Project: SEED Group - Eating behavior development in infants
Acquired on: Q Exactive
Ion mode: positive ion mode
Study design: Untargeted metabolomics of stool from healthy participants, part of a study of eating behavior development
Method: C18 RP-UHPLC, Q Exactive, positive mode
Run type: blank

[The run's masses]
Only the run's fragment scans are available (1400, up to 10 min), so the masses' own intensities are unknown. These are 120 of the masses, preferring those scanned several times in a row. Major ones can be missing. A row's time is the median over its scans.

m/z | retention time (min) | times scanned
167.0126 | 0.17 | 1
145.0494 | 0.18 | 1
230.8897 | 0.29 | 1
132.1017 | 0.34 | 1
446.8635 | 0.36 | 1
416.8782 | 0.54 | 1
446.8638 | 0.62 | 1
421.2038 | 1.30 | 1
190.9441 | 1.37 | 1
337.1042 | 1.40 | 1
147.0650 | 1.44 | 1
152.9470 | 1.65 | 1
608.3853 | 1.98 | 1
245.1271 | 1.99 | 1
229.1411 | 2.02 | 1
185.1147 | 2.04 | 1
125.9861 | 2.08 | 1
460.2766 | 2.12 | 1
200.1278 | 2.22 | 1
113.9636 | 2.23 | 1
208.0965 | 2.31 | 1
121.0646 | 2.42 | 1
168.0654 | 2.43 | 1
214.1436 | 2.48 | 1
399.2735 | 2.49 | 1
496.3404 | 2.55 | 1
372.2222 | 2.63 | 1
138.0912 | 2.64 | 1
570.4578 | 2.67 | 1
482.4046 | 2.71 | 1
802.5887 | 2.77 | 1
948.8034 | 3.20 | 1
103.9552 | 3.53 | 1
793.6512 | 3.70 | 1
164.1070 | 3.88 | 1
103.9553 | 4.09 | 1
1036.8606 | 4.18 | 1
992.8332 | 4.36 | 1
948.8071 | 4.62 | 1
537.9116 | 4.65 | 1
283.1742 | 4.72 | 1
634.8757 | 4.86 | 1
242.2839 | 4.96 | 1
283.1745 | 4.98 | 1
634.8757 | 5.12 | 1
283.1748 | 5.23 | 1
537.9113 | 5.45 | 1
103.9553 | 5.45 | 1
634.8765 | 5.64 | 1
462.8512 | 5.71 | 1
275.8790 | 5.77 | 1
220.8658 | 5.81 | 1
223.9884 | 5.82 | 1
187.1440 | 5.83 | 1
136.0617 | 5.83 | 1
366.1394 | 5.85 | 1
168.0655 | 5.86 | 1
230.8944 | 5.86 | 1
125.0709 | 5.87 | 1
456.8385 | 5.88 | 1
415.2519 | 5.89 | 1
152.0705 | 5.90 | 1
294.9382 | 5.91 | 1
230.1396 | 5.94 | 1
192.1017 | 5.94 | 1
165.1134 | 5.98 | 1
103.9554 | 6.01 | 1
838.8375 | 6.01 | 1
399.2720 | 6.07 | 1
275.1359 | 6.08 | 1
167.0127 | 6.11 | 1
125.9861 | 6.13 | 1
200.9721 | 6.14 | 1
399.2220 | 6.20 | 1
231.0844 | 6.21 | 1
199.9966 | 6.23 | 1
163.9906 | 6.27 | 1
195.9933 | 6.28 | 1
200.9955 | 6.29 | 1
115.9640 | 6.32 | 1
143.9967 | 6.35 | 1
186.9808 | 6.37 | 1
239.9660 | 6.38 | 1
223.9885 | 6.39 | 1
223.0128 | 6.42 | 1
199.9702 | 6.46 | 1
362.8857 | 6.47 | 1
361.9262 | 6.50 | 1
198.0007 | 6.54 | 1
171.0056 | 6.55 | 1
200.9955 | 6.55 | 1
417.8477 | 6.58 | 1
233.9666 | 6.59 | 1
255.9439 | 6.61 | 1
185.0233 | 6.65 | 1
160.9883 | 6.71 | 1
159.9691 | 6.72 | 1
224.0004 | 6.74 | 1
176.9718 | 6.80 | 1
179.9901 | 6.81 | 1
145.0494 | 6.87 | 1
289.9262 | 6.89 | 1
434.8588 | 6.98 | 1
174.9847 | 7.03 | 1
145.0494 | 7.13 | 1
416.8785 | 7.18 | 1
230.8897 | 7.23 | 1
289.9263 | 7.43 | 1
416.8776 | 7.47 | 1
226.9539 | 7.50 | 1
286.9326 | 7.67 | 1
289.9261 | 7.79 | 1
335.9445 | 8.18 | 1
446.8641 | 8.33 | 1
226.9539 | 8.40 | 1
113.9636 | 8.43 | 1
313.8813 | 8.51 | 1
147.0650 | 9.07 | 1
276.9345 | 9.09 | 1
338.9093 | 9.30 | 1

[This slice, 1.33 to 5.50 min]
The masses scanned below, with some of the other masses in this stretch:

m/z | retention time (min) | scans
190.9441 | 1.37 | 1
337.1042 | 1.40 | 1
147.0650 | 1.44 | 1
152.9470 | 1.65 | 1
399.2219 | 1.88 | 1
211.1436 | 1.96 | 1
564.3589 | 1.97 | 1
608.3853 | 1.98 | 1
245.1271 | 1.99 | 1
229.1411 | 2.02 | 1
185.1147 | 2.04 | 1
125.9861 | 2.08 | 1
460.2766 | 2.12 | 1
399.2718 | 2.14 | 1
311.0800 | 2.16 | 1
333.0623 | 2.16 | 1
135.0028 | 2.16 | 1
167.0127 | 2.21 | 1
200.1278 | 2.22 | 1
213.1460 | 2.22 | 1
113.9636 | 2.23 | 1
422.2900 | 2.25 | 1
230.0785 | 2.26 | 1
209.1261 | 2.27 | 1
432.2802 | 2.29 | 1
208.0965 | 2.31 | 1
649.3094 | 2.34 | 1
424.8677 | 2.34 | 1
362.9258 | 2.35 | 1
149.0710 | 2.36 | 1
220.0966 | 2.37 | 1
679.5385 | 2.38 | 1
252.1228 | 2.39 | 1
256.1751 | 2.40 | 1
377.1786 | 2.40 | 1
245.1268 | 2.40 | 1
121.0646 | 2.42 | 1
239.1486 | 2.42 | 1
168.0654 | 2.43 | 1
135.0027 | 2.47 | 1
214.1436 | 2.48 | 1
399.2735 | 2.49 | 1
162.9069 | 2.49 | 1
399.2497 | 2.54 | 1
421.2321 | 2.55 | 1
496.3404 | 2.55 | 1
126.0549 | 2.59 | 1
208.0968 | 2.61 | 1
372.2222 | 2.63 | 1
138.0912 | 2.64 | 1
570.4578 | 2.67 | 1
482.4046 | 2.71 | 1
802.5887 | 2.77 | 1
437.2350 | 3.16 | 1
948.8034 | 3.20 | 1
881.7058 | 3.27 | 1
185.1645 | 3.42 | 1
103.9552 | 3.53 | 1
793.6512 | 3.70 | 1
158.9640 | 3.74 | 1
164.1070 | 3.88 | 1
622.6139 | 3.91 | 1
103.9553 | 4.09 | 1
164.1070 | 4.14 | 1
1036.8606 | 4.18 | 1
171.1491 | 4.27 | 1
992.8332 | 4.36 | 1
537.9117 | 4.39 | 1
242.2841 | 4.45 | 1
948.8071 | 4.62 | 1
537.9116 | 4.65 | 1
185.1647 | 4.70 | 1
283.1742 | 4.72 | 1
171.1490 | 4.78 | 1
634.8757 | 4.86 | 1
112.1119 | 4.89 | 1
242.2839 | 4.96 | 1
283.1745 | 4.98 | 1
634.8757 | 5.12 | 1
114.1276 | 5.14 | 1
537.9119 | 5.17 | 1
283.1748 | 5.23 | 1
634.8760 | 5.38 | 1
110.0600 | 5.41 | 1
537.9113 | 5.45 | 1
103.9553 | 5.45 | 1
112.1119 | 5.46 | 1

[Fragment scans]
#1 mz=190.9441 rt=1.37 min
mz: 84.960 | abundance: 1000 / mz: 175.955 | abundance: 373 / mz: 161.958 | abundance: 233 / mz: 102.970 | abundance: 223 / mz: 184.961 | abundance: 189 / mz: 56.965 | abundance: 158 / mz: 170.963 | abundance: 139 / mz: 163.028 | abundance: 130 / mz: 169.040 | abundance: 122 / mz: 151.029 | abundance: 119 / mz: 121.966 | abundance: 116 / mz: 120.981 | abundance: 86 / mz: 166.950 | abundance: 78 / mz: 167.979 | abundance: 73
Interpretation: Reads as inorganic or metal-containing ion. Confidence 0.80.

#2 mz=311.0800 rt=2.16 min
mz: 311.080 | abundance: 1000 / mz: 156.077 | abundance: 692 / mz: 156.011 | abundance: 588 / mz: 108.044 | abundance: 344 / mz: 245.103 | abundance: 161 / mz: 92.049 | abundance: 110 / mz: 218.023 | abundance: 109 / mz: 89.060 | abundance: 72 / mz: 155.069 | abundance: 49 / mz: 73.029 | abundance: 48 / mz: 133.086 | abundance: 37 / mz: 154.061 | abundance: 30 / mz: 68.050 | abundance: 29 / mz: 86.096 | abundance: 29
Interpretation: Level 2: Sulfadimethoxine | C12H14N4O4S | [M+H]+ | COc1cc(NS(=O)(=O)c2ccc(N)cc2)nc(OC)n1 Ambiguous: Sulfadoxine (COc1ncnc(NS(=O)(=O)c2ccc(N)cc2)c1OC) fits too.
Peak assignments:
  92.049 C6H6N+
  108.044 C6H6NO+
  154.061 C6H8N3O2+
  156.011 C6H6NO2S+
  156.077 C6H10N3O2+
  218.023 C6H8N3O4S+
  245.103 C12H13N4O2+
  311.080 C12H15N4O4S+ (precursor)

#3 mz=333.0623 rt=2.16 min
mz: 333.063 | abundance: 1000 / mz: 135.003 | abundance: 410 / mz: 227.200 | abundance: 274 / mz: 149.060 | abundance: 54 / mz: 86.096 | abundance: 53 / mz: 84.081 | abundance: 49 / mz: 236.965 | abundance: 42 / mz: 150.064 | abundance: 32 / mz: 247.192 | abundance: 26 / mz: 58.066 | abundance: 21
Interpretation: Elutes with scan 2, and together they fit one molecule, C12H14N4O4S, as [M+H]+ there and [M+Na]+ here. That would make the ion C12H14N4NaO4S+.

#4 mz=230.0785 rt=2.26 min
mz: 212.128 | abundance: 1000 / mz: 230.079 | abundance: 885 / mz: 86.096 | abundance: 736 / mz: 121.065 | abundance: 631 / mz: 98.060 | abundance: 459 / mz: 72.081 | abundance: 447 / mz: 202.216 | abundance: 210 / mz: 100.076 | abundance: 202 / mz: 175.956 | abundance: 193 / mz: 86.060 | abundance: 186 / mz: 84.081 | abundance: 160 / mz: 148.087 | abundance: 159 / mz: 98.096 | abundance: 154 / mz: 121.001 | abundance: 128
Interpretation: Best ion formula, uncertain: C11H13NNaO3+. Another ion of the same compound would help confirm this.

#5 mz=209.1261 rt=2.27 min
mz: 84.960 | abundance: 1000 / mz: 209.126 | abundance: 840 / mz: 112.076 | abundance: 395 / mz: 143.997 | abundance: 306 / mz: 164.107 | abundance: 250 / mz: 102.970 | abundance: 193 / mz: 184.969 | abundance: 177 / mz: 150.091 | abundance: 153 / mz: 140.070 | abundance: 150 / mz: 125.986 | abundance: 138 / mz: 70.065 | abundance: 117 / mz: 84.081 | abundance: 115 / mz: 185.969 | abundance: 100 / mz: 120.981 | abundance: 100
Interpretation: Composition C9H18N2NaO2+; not identified further. Another ion of the same compound would help confirm this. Some main peaks are unassigned, so the spectrum may be mixed.

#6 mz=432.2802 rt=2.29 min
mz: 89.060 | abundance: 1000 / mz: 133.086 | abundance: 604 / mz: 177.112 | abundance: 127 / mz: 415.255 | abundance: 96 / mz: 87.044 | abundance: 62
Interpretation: Likely Nonaethylene glycol, OCCOCCOCCOCCOCCOCCOCCOCCOCCO (C18H38O10, [M+NH4]+). Confidence 0.87.
Ranked candidates for C18H38O10 [M+NH4]+:
  Nonaethylene glycol, OCCOCCOCCOCCOCCOCCOCCOCCOCCO 0.87
  other 0.13
Peak assignments:
  87.044 C4H7O2+
  89.060 C4H9O2+
  133.086 C6H13O3+
  177.112 C8H17O4+
  415.255 C18H39O10+

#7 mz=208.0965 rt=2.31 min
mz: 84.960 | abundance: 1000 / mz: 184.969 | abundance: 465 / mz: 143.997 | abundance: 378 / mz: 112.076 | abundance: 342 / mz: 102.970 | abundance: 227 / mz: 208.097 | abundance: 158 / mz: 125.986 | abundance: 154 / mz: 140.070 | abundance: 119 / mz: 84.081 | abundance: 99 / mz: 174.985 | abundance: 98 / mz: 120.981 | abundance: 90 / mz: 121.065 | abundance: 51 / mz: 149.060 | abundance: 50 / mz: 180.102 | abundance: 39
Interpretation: Composition C11H14NO3+; not identified further. This scan alone may not settle the call. Some main peaks are unassigned, so the spectrum may be mixed.

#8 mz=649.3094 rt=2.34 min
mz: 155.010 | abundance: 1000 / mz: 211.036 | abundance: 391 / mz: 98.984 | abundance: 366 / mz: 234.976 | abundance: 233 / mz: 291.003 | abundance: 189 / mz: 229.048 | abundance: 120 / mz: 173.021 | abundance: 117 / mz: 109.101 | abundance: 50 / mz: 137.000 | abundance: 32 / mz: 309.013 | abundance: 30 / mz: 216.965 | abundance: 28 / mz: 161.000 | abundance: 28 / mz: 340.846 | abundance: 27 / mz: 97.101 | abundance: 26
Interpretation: Best ion formula, uncertain: C27H55O13P2+. Confidence 0.61.
Peak assignments:
  98.984 H4O4P+
  109.101 C8H13+
  155.010 C3H8O5P+
  173.021 C3H10O6P+
  211.036 C6H12O6P+
  229.048 C6H14O7P+
  234.976 C3H9O8P2+
  291.003 C6H13O9P2+

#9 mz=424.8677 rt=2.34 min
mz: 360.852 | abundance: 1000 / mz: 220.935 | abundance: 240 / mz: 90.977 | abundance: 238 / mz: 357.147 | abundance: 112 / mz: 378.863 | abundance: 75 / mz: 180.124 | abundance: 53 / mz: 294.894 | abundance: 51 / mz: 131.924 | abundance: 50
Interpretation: Reads as inorganic or metal-containing ion. Confidence 0.80.

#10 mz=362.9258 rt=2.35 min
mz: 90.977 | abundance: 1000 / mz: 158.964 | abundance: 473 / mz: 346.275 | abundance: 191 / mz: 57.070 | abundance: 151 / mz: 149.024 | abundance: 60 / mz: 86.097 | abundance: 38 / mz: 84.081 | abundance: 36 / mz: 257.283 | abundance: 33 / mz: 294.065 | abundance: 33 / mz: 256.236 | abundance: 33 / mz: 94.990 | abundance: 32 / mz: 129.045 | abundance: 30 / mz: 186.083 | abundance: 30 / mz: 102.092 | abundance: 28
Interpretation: Reads as salt cluster ion. Confidence 0.94.

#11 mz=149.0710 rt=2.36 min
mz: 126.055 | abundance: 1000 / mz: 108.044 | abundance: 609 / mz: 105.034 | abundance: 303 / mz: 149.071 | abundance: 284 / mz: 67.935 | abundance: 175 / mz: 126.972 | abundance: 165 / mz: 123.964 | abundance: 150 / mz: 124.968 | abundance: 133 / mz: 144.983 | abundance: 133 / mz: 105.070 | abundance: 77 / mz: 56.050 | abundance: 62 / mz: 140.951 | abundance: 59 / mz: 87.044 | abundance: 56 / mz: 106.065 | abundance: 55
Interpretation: Best ion formula, uncertain: C8H9N2O+. The call may need more than this one scan.

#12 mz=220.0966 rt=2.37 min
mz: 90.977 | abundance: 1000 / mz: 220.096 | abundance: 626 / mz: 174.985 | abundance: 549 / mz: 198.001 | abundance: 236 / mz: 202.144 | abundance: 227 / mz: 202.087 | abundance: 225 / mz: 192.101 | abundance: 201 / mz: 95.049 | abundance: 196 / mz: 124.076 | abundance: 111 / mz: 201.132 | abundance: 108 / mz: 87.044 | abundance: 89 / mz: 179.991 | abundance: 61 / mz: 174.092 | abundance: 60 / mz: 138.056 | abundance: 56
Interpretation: Composition C12H14NO3+; not identified further. Another ion of the same compound would help confirm this. Some main peaks are unassigned, so the spectrum may be mixed.

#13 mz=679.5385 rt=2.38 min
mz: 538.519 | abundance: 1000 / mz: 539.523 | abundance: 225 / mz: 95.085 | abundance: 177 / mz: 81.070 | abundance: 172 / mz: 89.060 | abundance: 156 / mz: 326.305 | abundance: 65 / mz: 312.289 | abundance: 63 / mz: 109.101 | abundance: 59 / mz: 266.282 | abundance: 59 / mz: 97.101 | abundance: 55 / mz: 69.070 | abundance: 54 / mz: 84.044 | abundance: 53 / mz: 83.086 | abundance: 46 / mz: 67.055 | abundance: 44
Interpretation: A weak lead: PE-Cer 34:0;O3, C36H75N2O7P, [M+H]+. Confidence 0.64.
Peak assignments:
  67.055 C5H7+
  69.070 C5H9+
  81.070 C6H9+
  83.086 C6H11+
  84.044 C4H6NO+
  95.085 C7H11+
  97.101 C7H13+
  109.101 C8H13+
  312.289 C19H38NO2+
  326.305 C20H40NO2+
  538.519 C34H68NO3+

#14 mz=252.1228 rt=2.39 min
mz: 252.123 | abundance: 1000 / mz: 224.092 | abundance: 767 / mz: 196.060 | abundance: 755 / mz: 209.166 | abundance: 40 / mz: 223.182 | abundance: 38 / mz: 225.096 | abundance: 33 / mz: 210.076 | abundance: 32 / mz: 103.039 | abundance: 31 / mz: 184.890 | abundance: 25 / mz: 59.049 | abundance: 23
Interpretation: Tentatively CCOC(=O)c1cc(C(=O)OCC)c(C)nc1C (C13H17NO4, [M+H]+). Confidence 0.55. Likely class: Pyridines and derivatives.
Ranked candidates for C13H17NO4 [M+H]+:
  CCOC(=O)c1cc(C(=O)OCC)c(C)nc1C 0.55
  other 0.45
Peak assignments:
  103.039 C4H7O3+
  196.060 C9H10NO4+
  210.076 C10H12NO4+
  224.092 C11H14NO4+
  252.123 C13H18NO4+ (precursor)

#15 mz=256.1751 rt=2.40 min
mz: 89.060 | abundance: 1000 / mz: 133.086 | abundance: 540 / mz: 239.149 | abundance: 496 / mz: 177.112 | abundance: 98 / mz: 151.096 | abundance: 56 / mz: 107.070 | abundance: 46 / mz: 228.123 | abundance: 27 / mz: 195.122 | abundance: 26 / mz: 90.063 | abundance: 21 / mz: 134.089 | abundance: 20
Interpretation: Likely pentaethylene glycol, OCCOCCOCCOCCOCCO or a close isomer (C10H22O6, [M+NH4]+). Confidence 0.75.
Ranked candidates for C10H22O6 [M+NH4]+:
  pentaethylene glycol, OCCOCCOCCOCCOCCO 0.45
  other 0.55
Peak assignments:
  89.060 C4H9O2+
  107.070 C4H11O3+
  133.086 C6H13O3+
  151.096 C6H15O4+
  177.112 C8H17O4+
  239.149 C10H23O6+

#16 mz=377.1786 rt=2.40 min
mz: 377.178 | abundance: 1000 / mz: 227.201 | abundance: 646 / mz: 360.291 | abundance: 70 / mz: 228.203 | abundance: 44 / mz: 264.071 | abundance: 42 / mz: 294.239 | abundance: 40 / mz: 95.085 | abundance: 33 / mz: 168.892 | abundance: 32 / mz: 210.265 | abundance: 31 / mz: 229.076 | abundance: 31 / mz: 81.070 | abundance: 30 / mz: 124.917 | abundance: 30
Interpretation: Likely formula C15H30O9 ([M+Na]+, ion C15H30NaO9+). This scan alone may not settle the call. Confidence 0.80.
Peak assignments:
  81.070 C6H9+
  95.085 C7H11+
  377.178 C15H30NaO9+ (precursor)

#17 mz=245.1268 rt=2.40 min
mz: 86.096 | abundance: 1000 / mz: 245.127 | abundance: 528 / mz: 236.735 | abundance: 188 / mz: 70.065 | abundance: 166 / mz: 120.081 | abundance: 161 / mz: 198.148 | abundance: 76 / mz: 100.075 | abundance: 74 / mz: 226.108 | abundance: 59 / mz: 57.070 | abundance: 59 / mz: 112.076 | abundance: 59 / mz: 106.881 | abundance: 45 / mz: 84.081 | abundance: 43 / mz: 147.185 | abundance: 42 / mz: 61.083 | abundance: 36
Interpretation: By mass alone: 120.081 C8H10N+, 112.076 C6H10NO+, 100.075 C5H10NO+, 86.096 C5H12N+, 70.065 C4H8N+, 57.070 C4H9+. Commonly read as 120.081 (phenylalanine immonium), 86.096 (leucine or isoleucine immonium), 70.065 (proline immonium), though other structures fit.

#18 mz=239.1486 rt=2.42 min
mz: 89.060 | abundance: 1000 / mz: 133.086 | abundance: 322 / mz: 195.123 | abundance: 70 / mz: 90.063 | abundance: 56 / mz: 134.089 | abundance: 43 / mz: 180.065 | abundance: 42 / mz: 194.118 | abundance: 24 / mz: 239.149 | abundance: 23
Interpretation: Likely pentaethylene glycol, OCCOCCOCCOCCOCCO or a close isomer (C10H22O6, [M+H]+). Confidence 0.80.
Ranked candidates for C10H22O6 [M+H]+:
  pentaethylene glycol, OCCOCCOCCOCCOCCO 0.44
  other 0.56
Peak assignments:
  89.060 C4H9O2+
  133.086 C6H13O3+
  195.123 C8H19O5+
  239.149 C10H23O6+ (precursor)

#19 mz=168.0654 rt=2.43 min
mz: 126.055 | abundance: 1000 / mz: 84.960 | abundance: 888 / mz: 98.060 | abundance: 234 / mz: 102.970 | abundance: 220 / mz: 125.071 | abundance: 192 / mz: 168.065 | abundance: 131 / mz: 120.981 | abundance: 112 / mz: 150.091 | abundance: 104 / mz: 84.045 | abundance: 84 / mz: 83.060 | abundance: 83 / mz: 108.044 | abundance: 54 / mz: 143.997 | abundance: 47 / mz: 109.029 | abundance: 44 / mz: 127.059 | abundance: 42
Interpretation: Composition C8H10NO3+; not identified further.

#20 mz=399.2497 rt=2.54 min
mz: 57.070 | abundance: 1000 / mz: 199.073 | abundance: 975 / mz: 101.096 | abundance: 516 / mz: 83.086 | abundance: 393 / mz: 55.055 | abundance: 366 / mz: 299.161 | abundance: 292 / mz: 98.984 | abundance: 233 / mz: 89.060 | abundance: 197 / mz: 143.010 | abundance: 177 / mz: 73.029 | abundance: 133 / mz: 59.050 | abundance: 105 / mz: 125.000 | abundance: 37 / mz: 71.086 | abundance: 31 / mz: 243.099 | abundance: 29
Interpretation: [M+H]+ of C18H39O7P: Tri(butoxyethyl)phosphate, CCCCOCCOP(=O)(OCCOCCCC)OCCOCCCC, or an isomer much like it. Confidence 0.95.
Ranked candidates for C18H39O7P [M+H]+:
  Tri(butoxyethyl)phosphate, CCCCOCCOP(=O)(OCCOCCCC)OCCOCCCC 0.48
  other 0.52
Peak assignments:
  55.055 C4H7+
  57.070 C4H9+
  59.050 C3H7O+
  73.029 C3H5O2+
  83.086 C6H11+
  89.060 C4H9O2+
  98.984 H4O4P+
  101.096 C6H13O+
  143.010 C2H8O5P+
  199.073 C6H16O5P+
  299.161 C12H28O6P+

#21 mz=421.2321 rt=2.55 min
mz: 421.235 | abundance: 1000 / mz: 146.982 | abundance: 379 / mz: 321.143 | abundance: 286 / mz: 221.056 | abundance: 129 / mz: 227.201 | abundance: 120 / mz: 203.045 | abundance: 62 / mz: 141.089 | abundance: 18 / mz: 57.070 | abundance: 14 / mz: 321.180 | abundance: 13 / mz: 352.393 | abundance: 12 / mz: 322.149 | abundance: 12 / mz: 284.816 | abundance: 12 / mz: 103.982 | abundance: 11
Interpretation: Elutes with scan 20, and the two masses fit one molecule, C18H39O7P, as [M+H]+ there and [M+Na]+ here. That would make the ion C18H39NaO7P+.
Peak assignments:
  141.089 C6H14NaO2+
  146.982 C2H5NaO4P+
  203.045 C6H13NaO4P+
  221.056 C6H15NaO5P+
  227.201 C14H27O2+
  321.143 C12H27NaO6P+
  421.235 C18H39NaO7P+ (precursor)

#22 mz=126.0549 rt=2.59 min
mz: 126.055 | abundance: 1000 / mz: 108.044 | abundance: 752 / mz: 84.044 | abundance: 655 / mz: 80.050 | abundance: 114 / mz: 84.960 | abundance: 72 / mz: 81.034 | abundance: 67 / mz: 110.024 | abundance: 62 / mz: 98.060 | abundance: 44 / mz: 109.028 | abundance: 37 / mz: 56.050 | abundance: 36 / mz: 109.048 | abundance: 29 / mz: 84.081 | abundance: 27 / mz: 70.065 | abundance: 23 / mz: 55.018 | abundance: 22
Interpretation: Composition C6H8NO2+; not identified further. Confidence 1.00.
Peak assignments:
  56.050 C3H6N+
  80.050 C5H6N+
  81.034 C5H5O+
  84.044 C4H6NO+
  98.060 C5H8NO+
  108.044 C6H6NO+
  109.028 C6H5O2+
  110.024 C5H4NO2+
  126.055 C6H8NO2+ (precursor)

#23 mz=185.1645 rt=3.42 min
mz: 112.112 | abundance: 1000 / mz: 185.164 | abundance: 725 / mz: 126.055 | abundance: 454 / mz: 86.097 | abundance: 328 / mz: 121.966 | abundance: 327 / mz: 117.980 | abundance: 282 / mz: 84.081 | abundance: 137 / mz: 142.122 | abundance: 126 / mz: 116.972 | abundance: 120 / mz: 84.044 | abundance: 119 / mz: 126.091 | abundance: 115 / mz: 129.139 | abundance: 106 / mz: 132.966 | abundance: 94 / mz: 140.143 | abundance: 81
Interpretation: Composition C10H21N2O+; not identified further. Confidence 0.99.
Peak assignments:
  84.044 C4H6NO+
  84.081 C5H10N+
  86.097 C5H12N+
  112.112 C7H14N+
  126.091 C7H12NO+
  129.139 C7H17N2+
  140.143 C9H18N+
  142.122 C8H16NO+
  185.164 C10H21N2O+ (precursor)

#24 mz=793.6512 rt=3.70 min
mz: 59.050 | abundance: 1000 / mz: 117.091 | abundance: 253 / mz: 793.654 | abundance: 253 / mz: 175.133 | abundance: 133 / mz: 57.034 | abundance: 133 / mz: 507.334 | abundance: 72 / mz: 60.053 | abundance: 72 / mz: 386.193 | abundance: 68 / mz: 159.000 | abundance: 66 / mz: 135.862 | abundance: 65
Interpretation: By mass alone: 117.091 C6H13O2+, 59.050 C3H7O+.

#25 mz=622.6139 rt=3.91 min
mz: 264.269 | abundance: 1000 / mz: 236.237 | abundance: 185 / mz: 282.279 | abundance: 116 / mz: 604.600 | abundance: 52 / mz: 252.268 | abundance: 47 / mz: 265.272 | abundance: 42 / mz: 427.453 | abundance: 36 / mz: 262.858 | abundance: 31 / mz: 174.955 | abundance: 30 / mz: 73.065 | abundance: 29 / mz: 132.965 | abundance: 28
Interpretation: The fragments point to ceramide: Cer 18:1;O2/22:0, C40H79NO3, [M+H]+. Double-bond positions are not determined.
Peak assignments:
  236.237 C16H30N+
  252.268 C17H34N+
  264.269 C18H34N+
  282.279 C18H36NO+

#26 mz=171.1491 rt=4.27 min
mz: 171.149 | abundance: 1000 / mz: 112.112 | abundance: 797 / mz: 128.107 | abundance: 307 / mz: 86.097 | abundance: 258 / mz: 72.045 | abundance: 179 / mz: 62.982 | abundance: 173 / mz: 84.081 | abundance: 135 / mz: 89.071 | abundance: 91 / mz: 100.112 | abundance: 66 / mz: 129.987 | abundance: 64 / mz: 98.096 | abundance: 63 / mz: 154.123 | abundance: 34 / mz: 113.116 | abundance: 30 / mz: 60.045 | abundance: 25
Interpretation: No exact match. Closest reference: a known compound, CCNCCCCCNC(C)=O ([M+H]+ 173.1648), shifted by -2.0157 (-H2). (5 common, 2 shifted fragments) That gives C9H18N2O ([M+H]+). Probably two fewer hydrogens (one more ring or double bond); the site is not known. The link is tentative.
Peak assignments:
  60.045 C2H6NO+
  72.045 C3H6NO+
  84.081 C5H10N+
  86.097 C5H12N+
  112.112 C7H14N+
  128.107 C7H14NO+
  171.149 C9H19N2O+ (precursor)

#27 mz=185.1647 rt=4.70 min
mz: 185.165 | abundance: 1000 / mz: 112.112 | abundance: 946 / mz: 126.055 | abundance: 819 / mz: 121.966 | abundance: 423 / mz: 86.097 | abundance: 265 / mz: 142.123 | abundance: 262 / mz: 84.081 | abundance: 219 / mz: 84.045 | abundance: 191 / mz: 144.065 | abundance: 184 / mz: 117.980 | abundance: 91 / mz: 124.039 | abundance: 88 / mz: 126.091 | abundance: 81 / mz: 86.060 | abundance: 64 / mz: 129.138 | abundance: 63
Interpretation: Composition C10H21N2O+; not identified further. Confidence 0.99.
Peak assignments:
  84.045 C4H6NO+
  84.081 C5H10N+
  86.060 C4H8NO+
  86.097 C5H12N+
  112.112 C7H14N+
  126.091 C7H12NO+
  129.138 C7H17N2+
  142.123 C8H16NO+
  185.165 C10H21N2O+ (precursor)

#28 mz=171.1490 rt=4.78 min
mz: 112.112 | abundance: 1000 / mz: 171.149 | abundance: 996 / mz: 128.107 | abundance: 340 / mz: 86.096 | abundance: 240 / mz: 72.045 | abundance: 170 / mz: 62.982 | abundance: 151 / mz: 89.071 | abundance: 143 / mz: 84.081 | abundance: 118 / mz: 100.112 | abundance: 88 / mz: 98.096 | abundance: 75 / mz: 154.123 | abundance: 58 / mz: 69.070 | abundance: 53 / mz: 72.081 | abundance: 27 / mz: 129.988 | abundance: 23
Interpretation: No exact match. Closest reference: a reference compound, CCNCCCCCNC(C)=O ([M+H]+ 173.1648), shifted by -2.0157 (-H2). 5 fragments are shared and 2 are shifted. Ion C9H19N2O+, neutral C9H18N2O. Reads as two fewer hydrogens (one more ring or double bond). The link is tentative.
Peak assignments:
  69.070 C5H9+
  72.045 C3H6NO+
  84.081 C5H10N+
  86.096 C5H12N+
  112.112 C7H14N+
  128.107 C7H14NO+
  171.149 C9H19N2O+ (precursor)

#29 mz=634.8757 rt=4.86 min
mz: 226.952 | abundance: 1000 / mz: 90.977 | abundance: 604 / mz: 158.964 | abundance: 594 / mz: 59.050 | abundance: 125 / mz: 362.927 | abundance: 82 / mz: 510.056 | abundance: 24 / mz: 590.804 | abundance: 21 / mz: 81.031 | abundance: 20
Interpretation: Reads as salt cluster ion. Confidence 0.80.

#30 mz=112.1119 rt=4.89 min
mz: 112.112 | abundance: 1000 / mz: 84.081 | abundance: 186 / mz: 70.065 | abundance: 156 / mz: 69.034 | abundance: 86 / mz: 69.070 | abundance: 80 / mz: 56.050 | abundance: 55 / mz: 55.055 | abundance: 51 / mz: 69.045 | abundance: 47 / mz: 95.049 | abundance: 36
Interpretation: Composition C7H14N+; not identified further. Confidence 1.00.
Peak assignments:
  55.055 C4H7+
  56.050 C3H6N+
  69.070 C5H9+
  70.065 C4H8N+
  84.081 C5H10N+
  112.112 C7H14N+ (precursor)

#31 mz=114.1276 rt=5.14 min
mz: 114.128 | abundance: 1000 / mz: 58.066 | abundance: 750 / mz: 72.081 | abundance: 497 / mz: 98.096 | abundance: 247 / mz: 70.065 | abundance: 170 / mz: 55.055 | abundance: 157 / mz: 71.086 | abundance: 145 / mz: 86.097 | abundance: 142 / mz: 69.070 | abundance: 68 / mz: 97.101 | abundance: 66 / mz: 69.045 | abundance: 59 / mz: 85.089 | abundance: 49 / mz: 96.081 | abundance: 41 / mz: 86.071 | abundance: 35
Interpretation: Composition C7H16N+; not identified further. Confidence 0.98.
Peak assignments:
  55.055 C4H7+
  58.066 C3H8N+
  69.070 C5H9+
  70.065 C4H8N+
  71.086 C5H11+
  72.081 C4H10N+
  86.097 C5H12N+
  97.101 C7H13+
  98.096 C6H12N+
  114.128 C7H16N+ (precursor)

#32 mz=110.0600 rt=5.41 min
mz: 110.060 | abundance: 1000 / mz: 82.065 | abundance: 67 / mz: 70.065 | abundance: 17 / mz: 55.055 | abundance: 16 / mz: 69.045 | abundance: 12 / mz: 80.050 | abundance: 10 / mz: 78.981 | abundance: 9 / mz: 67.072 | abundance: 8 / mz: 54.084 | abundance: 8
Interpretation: Likely formula C6H7NO ([M+H]+, ion C6H8NO+). Confidence 0.97.
Ranked candidates for C6H7NO [M+H]+:
  Cn1cccc1C=O 0.20
  6-Methyl-3-hydroxypyridine, Cc1ccc(O)cn1 0.05
  other 0.75
Peak assignments:
  55.055 C4H7+
  80.050 C5H6N+
  82.065 C5H8N+
  110.060 C6H8NO+ (precursor)

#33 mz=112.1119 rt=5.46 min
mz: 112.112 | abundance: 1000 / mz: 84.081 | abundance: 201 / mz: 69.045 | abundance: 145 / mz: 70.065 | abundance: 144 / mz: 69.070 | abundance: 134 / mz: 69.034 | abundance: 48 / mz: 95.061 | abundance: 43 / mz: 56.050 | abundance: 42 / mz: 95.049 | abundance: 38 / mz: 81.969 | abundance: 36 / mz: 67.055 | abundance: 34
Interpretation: Composition C7H14N+; not identified further. Confidence 1.00.
Peak assignments:
  56.050 C3H6N+
  67.055 C5H7+
  69.070 C5H9+
  70.065 C4H8N+
  84.081 C5H10N+
  112.112 C7H14N+ (precursor)

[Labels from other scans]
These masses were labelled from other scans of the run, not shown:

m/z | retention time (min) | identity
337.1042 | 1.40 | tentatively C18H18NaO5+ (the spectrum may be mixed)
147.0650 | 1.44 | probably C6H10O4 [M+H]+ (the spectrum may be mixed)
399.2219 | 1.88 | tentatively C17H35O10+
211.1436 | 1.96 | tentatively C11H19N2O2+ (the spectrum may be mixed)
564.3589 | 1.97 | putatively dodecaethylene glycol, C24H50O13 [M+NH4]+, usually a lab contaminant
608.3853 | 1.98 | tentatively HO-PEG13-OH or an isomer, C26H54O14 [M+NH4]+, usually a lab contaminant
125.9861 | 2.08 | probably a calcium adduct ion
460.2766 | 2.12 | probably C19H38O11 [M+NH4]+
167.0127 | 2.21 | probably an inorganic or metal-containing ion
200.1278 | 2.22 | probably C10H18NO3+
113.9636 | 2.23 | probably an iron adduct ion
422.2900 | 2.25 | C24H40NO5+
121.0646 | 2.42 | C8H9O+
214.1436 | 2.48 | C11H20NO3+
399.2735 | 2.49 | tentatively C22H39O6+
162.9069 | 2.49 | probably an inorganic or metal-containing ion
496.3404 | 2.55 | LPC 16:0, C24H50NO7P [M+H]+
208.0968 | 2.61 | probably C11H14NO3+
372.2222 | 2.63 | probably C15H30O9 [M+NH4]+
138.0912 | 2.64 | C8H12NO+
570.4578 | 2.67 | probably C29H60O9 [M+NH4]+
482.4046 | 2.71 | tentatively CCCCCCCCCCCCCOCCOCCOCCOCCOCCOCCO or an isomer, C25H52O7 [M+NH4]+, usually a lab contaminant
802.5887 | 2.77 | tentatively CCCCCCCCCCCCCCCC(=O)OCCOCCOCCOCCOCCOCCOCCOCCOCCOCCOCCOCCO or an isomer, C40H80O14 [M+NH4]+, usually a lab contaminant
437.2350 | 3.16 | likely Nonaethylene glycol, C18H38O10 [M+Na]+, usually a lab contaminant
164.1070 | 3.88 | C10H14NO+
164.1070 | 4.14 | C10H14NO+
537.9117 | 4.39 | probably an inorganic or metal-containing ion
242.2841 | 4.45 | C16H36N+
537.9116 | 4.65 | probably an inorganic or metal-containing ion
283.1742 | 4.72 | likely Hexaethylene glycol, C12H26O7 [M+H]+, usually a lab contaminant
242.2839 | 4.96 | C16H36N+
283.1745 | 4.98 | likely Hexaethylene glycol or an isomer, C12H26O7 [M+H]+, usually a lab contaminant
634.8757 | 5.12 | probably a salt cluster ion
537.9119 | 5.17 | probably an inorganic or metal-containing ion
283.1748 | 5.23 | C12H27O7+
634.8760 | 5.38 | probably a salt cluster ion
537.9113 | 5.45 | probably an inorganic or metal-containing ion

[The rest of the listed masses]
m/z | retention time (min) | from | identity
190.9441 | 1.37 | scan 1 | probably an inorganic or metal-containing ion
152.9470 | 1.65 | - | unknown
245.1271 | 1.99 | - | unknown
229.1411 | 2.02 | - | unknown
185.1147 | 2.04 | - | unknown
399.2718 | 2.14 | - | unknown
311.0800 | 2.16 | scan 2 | putatively Sulfadimethoxine or an isomer, C12H14N4O4S [M+H]+, often an added standard
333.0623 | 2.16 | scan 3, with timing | probably [M+Na]+ of the molecule that gives 311.0800 (putatively Sulfadimethoxine or an isomer), often an added standard
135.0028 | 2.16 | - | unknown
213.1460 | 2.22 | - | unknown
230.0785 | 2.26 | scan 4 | tentatively C11H13NNaO3+
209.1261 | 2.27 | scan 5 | probably C9H18N2NaO2+ (the spectrum may be mixed)
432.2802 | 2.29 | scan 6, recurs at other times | likely Nonaethylene glycol, C18H38O10 [M+NH4]+, usually a lab contaminant (perhaps background, or a peak's tail)
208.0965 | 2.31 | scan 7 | probably C11H14NO3+ (the spectrum may be mixed)
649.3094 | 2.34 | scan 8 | tentatively C27H55O13P2+
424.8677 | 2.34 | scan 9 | probably an inorganic or metal-containing ion
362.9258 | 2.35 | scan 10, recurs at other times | probably a salt cluster ion (perhaps background, or a peak's tail)
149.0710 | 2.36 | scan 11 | tentatively C8H9N2O+
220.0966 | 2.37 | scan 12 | probably C12H14NO3+ (the spectrum may be mixed)
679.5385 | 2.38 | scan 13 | tentatively PE-Cer 34:0;O3, C36H75N2O7P [M+H]+
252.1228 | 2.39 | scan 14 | tentatively CCOC(=O)c1cc(C(=O)OCC)c(C)nc1C, C13H17NO4 [M+H]+
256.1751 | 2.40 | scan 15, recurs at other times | likely pentaethylene glycol or an isomer, C10H22O6 [M+NH4]+, usually a lab contaminant (perhaps background, or a peak's tail)
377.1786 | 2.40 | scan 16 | probably C15H30O9 [M+Na]+
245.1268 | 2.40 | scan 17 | unknown
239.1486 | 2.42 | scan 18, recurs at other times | likely pentaethylene glycol or an isomer, C10H22O6 [M+H]+, usually a lab contaminant (perhaps background, or a peak's tail)
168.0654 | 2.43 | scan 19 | probably C8H10NO3+
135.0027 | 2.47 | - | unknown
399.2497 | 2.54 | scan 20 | Tri(butoxyethyl)phosphate or an isomer, C18H39O7P [M+H]+, usually a lab contaminant
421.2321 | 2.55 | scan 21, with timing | probably [M+Na]+ of the molecule that gives 399.2497 (Tri(butoxyethyl)phosphate or an isomer), usually a lab contaminant
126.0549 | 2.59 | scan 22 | C6H8NO2+
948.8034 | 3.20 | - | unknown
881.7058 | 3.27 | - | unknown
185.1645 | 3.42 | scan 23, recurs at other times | C10H21N2O+ (perhaps background, or a peak's tail)
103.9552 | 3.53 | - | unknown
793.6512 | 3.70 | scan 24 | unknown
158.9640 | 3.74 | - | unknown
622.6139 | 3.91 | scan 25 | Cer 18:1;O2/22:0, C40H79NO3 [M+H]+
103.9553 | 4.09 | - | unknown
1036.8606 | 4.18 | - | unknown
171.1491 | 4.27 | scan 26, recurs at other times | probably C9H18N2O [M+H]+ (perhaps background, or a peak's tail)
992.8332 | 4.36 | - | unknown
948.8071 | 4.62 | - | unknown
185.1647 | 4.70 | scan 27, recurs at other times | C10H21N2O+ (perhaps background, or a peak's tail)
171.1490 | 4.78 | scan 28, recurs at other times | probably C9H18N2O [M+H]+ (perhaps background, or a peak's tail)
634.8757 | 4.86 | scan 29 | probably a salt cluster ion
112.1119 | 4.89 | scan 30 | C7H14N+
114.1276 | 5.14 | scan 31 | C7H16N+
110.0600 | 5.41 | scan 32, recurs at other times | probably C6H7NO [M+H]+ (perhaps background, or a peak's tail)
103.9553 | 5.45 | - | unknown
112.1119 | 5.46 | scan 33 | C7H14N+

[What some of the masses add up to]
- At 2.16 min, 2 masses probably come from one molecule, putatively Sulfadimethoxine or an isomer (C12H14N4O4S), often an added standard: 311.0800 [M+H]+ and 333.0623 [M+Na]+.
- At 2.54 min, 2 masses probably come from one molecule, Tri(butoxyethyl)phosphate or an isomer (C18H39O7P), usually a lab contaminant: 399.2497 [M+H]+ and 421.2321 [M+Na]+.